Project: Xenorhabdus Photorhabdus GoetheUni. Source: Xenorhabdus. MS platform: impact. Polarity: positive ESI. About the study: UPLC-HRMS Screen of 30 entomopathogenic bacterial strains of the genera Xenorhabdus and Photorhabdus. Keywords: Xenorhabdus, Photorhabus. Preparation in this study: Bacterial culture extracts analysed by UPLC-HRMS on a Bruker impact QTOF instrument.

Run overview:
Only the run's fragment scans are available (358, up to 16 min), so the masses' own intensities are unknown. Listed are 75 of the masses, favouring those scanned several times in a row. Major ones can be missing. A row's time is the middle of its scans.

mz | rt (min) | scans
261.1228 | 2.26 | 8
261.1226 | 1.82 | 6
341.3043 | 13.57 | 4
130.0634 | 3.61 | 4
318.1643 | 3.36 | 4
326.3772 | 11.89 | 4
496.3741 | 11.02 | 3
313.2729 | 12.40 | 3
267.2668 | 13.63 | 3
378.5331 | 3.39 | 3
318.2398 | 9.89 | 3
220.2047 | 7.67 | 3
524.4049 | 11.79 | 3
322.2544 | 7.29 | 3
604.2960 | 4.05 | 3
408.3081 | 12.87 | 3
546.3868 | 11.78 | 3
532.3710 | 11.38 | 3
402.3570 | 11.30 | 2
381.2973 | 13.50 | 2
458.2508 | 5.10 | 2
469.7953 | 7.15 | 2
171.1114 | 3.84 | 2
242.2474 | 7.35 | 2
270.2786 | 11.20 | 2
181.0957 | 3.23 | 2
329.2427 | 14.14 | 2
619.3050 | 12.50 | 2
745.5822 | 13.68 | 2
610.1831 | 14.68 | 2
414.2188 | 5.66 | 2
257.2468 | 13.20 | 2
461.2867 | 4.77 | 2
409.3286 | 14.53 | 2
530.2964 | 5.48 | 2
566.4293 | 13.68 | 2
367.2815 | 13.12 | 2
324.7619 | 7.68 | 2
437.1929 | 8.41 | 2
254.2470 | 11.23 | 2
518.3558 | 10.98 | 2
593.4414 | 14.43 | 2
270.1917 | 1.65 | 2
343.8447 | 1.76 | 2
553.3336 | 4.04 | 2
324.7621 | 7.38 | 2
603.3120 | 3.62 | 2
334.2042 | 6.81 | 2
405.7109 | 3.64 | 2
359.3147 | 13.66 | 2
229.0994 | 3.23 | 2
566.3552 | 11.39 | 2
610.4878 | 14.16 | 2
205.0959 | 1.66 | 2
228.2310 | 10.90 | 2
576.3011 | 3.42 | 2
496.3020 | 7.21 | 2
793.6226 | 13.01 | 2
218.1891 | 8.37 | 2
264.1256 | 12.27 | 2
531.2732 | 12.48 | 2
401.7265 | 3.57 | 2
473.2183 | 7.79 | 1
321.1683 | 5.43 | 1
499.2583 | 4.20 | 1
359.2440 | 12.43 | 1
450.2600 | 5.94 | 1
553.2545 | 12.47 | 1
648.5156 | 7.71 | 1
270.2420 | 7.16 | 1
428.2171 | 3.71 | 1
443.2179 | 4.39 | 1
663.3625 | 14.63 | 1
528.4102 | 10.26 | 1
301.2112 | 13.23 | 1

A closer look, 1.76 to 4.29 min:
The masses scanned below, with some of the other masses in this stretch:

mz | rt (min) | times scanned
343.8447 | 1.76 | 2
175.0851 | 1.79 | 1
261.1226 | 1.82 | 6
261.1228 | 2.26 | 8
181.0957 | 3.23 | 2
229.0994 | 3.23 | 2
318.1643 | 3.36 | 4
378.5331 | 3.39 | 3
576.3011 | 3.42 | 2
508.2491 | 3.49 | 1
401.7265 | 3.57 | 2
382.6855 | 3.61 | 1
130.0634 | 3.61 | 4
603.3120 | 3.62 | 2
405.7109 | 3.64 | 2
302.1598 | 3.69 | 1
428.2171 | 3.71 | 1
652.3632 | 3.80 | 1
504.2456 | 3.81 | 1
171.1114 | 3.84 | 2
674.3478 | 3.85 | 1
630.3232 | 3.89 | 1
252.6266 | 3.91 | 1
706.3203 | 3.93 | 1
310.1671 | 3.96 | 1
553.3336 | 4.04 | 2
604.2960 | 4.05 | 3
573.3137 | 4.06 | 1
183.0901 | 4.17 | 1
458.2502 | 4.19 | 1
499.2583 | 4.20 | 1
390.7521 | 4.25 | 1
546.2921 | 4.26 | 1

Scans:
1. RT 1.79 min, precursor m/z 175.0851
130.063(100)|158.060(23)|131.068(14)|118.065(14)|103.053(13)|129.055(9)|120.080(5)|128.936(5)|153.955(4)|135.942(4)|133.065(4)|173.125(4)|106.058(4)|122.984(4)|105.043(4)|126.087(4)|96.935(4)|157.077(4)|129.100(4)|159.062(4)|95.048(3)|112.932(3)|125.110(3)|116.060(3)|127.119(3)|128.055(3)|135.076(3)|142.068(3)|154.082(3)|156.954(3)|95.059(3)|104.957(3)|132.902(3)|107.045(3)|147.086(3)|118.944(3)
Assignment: C10H11N2O+; most likely C10H10N2O as [M+H]+. No structure assigned. (p = 0.96).
Ranked candidates for C10H10N2O [M+H]+: indole-3-acetamide, NC(=O)Cc1c[nH]c2ccccc12, p=7%; 3,3a,8,8a-Tetrahydropyrrolo[2,3-b]indol-2(1H)-one, O=C1CC2c3ccccc3NC2N1, p=7%; Cc1cc(=O)[nH]c2cc(N)ccc12, p=3%; not listed, p=83%
Annotated peaks: 158.060 C10H8NO+ loss of NH3; 133.065 C9H9O+ loss of CH2N2; 130.063 C9H8N+ loss of CH3NO; 120.080 C8H10N+ loss of C2HNO; 118.065 C8H8N+ loss of C2H3NO; 103.053 C8H7+ loss of C2H4N2O

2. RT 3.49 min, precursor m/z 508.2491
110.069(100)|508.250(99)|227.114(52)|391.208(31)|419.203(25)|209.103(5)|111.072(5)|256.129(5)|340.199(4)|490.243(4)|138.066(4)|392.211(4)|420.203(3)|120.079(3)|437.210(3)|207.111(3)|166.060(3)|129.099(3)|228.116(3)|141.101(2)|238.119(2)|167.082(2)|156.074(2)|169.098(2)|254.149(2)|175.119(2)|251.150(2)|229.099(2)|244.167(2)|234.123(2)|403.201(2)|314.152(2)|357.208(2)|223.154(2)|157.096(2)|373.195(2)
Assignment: C22H34N7O7+; most likely C22H33N7O7 as [M+H]+. No structure assigned. (p = 0.91). Class: Polypeptides.
Ranked candidates for C22H33N7O7 [M+H]+: CCC(C)C(NC(=O)CNC(=O)C1CCC(=O)N1)C(=O)NC(Cc1cnc[nH]1)C(=O)NC(C)C(=O)O (in silico), p=21%; not listed, p=79%
Annotated peaks: 508.250 C22H34N7O7+ (precursor); 340.199 C20H26N3O2+; 110.069 C5H8N3+

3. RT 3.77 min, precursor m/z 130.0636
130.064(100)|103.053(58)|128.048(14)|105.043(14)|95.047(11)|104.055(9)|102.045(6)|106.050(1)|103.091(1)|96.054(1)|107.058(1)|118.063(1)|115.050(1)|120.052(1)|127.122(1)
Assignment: Best ion formula, uncertain: C9H8N+. The call may need more than this one scan. (p = 0.67).
Annotated peaks: 130.064 C9H8N+ (precursor); 103.053 C8H7+ loss of HCN

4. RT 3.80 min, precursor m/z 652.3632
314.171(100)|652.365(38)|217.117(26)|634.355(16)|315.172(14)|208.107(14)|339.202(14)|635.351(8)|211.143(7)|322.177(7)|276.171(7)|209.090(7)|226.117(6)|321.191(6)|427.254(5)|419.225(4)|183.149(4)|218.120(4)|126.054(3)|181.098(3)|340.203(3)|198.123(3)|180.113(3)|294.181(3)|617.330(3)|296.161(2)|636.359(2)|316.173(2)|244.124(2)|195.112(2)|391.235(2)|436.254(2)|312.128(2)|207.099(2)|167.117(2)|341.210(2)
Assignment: C30H50N7O9+; most likely C30H49N7O9 as [M+H]+. No structure assigned. (p = 0.95). Class: Polypeptides.
Ranked candidates for C30H49N7O9 [M+H]+: CC(C)CC(NC(=O)C1CCCN1C(=O)C(N)CCC(N)=O)C(=O)N1CCCC1C(=O)N1CCCC1C(=O)NC(C(=O)O)C(C)O (in silico), p=16%; not listed, p=84%
Annotated peaks: 652.365 C30H50N7O9+ (precursor); 634.355 C30H48N7O8+ loss of H2O; 226.117 C10H16N3O3+; 211.143 C11H19N2O2+; 209.090 C10H13N2O3+; 208.107 C10H14N3O2+

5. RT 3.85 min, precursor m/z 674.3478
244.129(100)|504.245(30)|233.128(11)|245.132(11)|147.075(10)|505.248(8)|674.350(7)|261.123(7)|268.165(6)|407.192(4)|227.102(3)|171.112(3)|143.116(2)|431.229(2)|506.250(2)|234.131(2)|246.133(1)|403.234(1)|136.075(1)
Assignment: Elutes with scan 4, and the two masses fit one molecule, C30H49N7O9, as [M+H]+ there and [M+Na]+ here. Without that clue: [M+H]+ of C32H47N7O9; a weak lead is CC(N)C(=O)NC(C(=O)N1CCCC1C(=O)NC(Cc1ccc(O)cc1)C(=O)N1CCCC1C(=O)NC(CCC(N)=O)C(=O)O)C(C)C or something close to it. (p = 0.51).
Annotated peaks: 674.350 C32H48N7O9+ (precursor); 147.075 C5H11N2O3+

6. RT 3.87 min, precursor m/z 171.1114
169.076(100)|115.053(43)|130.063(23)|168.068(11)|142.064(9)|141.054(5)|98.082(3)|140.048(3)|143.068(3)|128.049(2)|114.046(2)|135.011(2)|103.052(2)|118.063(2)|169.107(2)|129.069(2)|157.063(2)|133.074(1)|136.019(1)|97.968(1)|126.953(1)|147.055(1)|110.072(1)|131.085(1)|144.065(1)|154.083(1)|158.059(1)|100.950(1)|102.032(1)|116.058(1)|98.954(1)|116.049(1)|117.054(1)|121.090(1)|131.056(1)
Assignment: Best ion formula, uncertain: C8H15N2O2+. Much of the strong signal is not assigned to this ion.

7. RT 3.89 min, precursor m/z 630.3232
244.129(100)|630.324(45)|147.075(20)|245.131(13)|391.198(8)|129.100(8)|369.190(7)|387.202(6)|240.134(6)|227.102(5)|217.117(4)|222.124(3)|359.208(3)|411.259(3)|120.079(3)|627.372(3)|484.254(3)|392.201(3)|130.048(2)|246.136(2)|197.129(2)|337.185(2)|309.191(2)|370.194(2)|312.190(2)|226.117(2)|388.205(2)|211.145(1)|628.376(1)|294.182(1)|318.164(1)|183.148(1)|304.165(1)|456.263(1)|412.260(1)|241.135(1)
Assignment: C30H44N7O8+; most likely C30H43N7O8 as [M+H]+. No structure assigned. (p = 0.94). Class: Polypeptides.
Ranked candidates for C30H43N7O8 [M+H]+: NCCCCC(NC(=O)C1CCC(=O)N1)C(=O)NC(Cc1ccccc1)C(=O)N1CCCC1C(=O)NC(CCC(N)=O)C(=O)O (in silico), p=23%; not listed, p=77%
Annotated peaks: 630.324 C30H44N7O8+ (precursor); 147.075 C5H11N2O3+; 129.100 C6H13N2O+

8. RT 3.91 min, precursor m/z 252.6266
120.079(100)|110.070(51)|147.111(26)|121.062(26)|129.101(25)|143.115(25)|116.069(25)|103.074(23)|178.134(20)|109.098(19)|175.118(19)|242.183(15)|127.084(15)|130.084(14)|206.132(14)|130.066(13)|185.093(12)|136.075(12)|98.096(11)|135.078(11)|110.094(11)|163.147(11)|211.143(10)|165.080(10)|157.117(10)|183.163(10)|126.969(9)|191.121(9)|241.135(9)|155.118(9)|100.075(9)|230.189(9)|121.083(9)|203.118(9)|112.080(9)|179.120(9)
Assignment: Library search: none. No confident formula.

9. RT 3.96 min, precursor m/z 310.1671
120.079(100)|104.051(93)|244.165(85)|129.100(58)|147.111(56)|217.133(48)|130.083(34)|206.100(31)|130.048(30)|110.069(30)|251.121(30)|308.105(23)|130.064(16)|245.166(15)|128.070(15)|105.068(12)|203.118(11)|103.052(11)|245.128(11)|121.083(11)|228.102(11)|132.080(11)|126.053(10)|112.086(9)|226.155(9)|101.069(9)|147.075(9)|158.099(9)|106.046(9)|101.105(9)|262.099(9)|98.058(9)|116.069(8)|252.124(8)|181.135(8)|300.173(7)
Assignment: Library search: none. No confident formula. Low-mass fragments fit 132.080 C9H10N+, 130.064 C9H8N+, 116.069 C5H10NO2+, 101.105 C5H13N2+, 101.069 C4H9N2O+. Commonly read as 130.064 (indole methylene), though other structures fit.

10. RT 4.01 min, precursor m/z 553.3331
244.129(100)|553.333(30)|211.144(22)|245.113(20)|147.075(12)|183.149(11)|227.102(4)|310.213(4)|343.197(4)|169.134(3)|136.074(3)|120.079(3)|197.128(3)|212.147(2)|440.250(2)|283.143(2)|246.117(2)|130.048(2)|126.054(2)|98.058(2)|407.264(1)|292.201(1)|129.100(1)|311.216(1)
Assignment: [M+H]+ of C26H44N6O7; a weak lead is CC(C)CC(N)C(=O)N1CCCC1C(=O)NC(C(=O)N1CCCC1C(=O)NC(CCC(N)=O)C(=O)O)C(C)C or something close to it. (p = 0.58).
Annotated peaks: 553.333 C26H45N6O7+ (precursor); 183.149 C10H19N2O+; 147.075 C5H11N2O3+

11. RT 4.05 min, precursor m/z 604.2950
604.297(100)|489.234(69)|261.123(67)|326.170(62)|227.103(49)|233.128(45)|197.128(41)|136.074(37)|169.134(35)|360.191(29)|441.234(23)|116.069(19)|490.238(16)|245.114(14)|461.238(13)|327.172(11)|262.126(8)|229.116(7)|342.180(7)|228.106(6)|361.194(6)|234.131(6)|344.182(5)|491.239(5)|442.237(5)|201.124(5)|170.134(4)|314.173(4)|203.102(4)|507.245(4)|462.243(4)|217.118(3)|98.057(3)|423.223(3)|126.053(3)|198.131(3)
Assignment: Likely beta-casochemotide-1, CC(C)C(NC(=O)C1CCCN1C(=O)C(N)Cc1ccc(O)cc1)C(=O)NC(CCC(=O)O)C(=O)N1CCCC1C(=O)O or a close isomer (C29H41N5O9, [M+H]+). (p = 0.74). Class: Polypeptides.
Annotated peaks: 604.297 C29H42N5O9+ (precursor); 507.245 C24H35N4O8+ loss of C5H7NO; 489.234 C24H33N4O7+; 342.180 C19H24N3O3+; 314.173 C19H24NO3+; 229.116 C10H17N2O4+; 169.134 C9H17N2O+; 136.074 C8H10NO+; 126.053 C6H8NO2+; 116.069 C5H10NO2+

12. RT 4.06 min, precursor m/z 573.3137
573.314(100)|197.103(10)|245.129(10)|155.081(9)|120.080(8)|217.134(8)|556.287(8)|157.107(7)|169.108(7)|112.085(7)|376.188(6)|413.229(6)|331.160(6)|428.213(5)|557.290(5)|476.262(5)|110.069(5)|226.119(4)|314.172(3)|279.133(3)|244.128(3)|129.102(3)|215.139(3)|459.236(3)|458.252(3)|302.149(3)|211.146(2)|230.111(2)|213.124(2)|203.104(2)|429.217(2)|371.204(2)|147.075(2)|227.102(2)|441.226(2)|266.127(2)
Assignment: C27H41N8O6+; most likely C27H40N8O6 as [M+H]+. No structure assigned. (p = 0.88). Class: Polypeptides. A better scan would help confirm this.
Annotated peaks: 573.314 C27H41N8O6+ (precursor); 556.287 C27H38N7O6+ loss of NH3; 476.262 C22H34N7O5+ loss of C5H7NO; 266.127 C16H16N3O+; 217.134 C13H17N2O+; 211.146 C16H19+; 169.108 C7H13N4O+; 157.107 C6H13N4O+; 155.081 C7H11N2O2+; 147.075 C5H11N2O3+; 129.102 C6H13N2O+; 120.080 C8H10N+; 112.085 C5H10N3+; 110.069 C5H8N3+

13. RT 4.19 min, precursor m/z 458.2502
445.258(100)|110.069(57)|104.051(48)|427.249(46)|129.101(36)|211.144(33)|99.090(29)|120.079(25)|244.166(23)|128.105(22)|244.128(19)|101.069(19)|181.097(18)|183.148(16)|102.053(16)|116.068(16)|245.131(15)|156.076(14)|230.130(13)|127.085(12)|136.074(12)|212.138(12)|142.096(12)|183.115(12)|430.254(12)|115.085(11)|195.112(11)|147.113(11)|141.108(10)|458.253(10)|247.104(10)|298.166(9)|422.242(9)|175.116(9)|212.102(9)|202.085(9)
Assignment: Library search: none. No confident formula. Mass differences fit CO to 430.254. Low-mass fragments fit 116.068 C5H10NO2+, 115.085 C5H11N2O+, 102.053 C4H8NO2+, 101.069 C4H9N2O+, 99.090 C5H11N2+.

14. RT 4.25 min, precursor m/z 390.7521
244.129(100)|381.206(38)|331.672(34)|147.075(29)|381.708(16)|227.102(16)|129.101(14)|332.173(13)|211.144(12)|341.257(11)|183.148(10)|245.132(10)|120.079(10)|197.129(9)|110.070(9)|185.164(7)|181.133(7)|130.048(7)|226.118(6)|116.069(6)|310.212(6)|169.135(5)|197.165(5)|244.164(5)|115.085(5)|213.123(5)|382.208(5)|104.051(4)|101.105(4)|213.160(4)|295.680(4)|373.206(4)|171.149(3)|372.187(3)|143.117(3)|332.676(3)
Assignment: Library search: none. No confident formula. Low-mass fragments fit 116.069 C5H10NO2+, 115.085 C5H11N2O+.

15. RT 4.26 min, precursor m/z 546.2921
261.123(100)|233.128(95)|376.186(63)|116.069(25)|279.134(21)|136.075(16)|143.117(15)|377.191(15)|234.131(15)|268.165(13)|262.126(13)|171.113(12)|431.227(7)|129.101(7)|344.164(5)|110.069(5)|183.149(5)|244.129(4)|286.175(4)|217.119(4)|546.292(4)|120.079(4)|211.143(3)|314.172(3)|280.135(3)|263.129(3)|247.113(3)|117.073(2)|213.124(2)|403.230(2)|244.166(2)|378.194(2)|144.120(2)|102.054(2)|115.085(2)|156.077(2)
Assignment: C27H40N5O7+; most likely C27H39N5O7 as [M+H]+. No structure assigned. (p = 0.98). Class: Polypeptides.
Ranked candidates for C27H39N5O7 [M+H]+: CC(N)C(=O)NC(C(=O)N1CCCC1C(=O)NC(Cc1ccc(O)cc1)C(=O)N1CCCC1C(=O)O)C(C)C, p=9%; CCC(C)C(NC(=O)CN)C(=O)N1CCCC1C(=O)NC(Cc1ccc(O)cc1)C(=O)N1CCCC1C(=O)O (in silico), p=3%; not listed, p=88%
Annotated peaks: 546.292 C27H40N5O7+ (precursor); 344.164 C16H26NO7+; 183.149 C10H19N2O+; 171.113 C8H15N2O2+; 143.117 C7H15N2O+; 136.075 C8H10NO+; 129.101 C6H13N2O+; 116.069 C5H10NO2+; 110.069 C5H8N3+

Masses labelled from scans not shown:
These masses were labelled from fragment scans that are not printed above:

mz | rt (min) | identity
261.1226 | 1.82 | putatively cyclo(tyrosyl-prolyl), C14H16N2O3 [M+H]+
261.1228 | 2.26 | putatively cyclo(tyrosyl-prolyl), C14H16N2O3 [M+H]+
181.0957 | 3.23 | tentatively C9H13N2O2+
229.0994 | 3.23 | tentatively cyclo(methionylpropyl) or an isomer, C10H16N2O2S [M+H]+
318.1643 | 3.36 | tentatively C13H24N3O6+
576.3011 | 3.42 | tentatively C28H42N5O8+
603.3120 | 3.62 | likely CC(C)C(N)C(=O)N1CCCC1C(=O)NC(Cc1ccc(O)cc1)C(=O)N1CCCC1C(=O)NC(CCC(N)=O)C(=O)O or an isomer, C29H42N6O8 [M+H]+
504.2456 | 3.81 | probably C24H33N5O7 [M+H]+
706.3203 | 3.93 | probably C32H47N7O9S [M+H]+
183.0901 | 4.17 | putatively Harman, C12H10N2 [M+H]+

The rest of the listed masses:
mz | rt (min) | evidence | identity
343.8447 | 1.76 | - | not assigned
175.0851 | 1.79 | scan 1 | probably C10H10N2O [M+H]+
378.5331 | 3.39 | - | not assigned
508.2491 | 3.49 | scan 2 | probably C22H33N7O7 [M+H]+
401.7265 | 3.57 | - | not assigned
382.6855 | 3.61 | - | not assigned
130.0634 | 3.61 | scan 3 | tentatively C9H8N+
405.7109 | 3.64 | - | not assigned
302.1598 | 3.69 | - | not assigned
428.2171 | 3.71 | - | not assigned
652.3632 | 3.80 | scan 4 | probably C30H49N7O9 [M+H]+
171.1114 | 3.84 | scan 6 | tentatively C8H15N2O2+ (the spectrum may be mixed)
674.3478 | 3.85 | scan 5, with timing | tentatively CC(N)C(=O)NC(C(=O)N1CCCC1C(=O)NC(Cc1ccc(O)cc1)C(=O)N1CCCC1C(=O)NC(CCC(N)=O)C(=O)O)C(C)C or an isomer, C32H47N7O9 [M+H]+, though it may just be [M+Na]+ of the molecule that gives 652.3632 (C30H49N7O9)
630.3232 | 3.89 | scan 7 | probably C30H43N7O8 [M+H]+
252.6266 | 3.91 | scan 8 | not assigned
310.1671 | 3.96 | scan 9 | not assigned
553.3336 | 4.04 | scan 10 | tentatively CC(C)CC(N)C(=O)N1CCCC1C(=O)NC(C(=O)N1CCCC1C(=O)NC(CCC(N)=O)C(=O)O)C(C)C or an isomer, C26H44N6O7 [M+H]+
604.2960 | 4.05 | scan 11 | likely beta-casochemotide-1 or an isomer, C29H41N5O9 [M+H]+
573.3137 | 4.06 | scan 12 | probably C27H40N8O6 [M+H]+
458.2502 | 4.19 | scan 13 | not assigned
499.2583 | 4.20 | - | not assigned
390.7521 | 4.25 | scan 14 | not assigned
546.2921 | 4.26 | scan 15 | probably C27H39N5O7 [M+H]+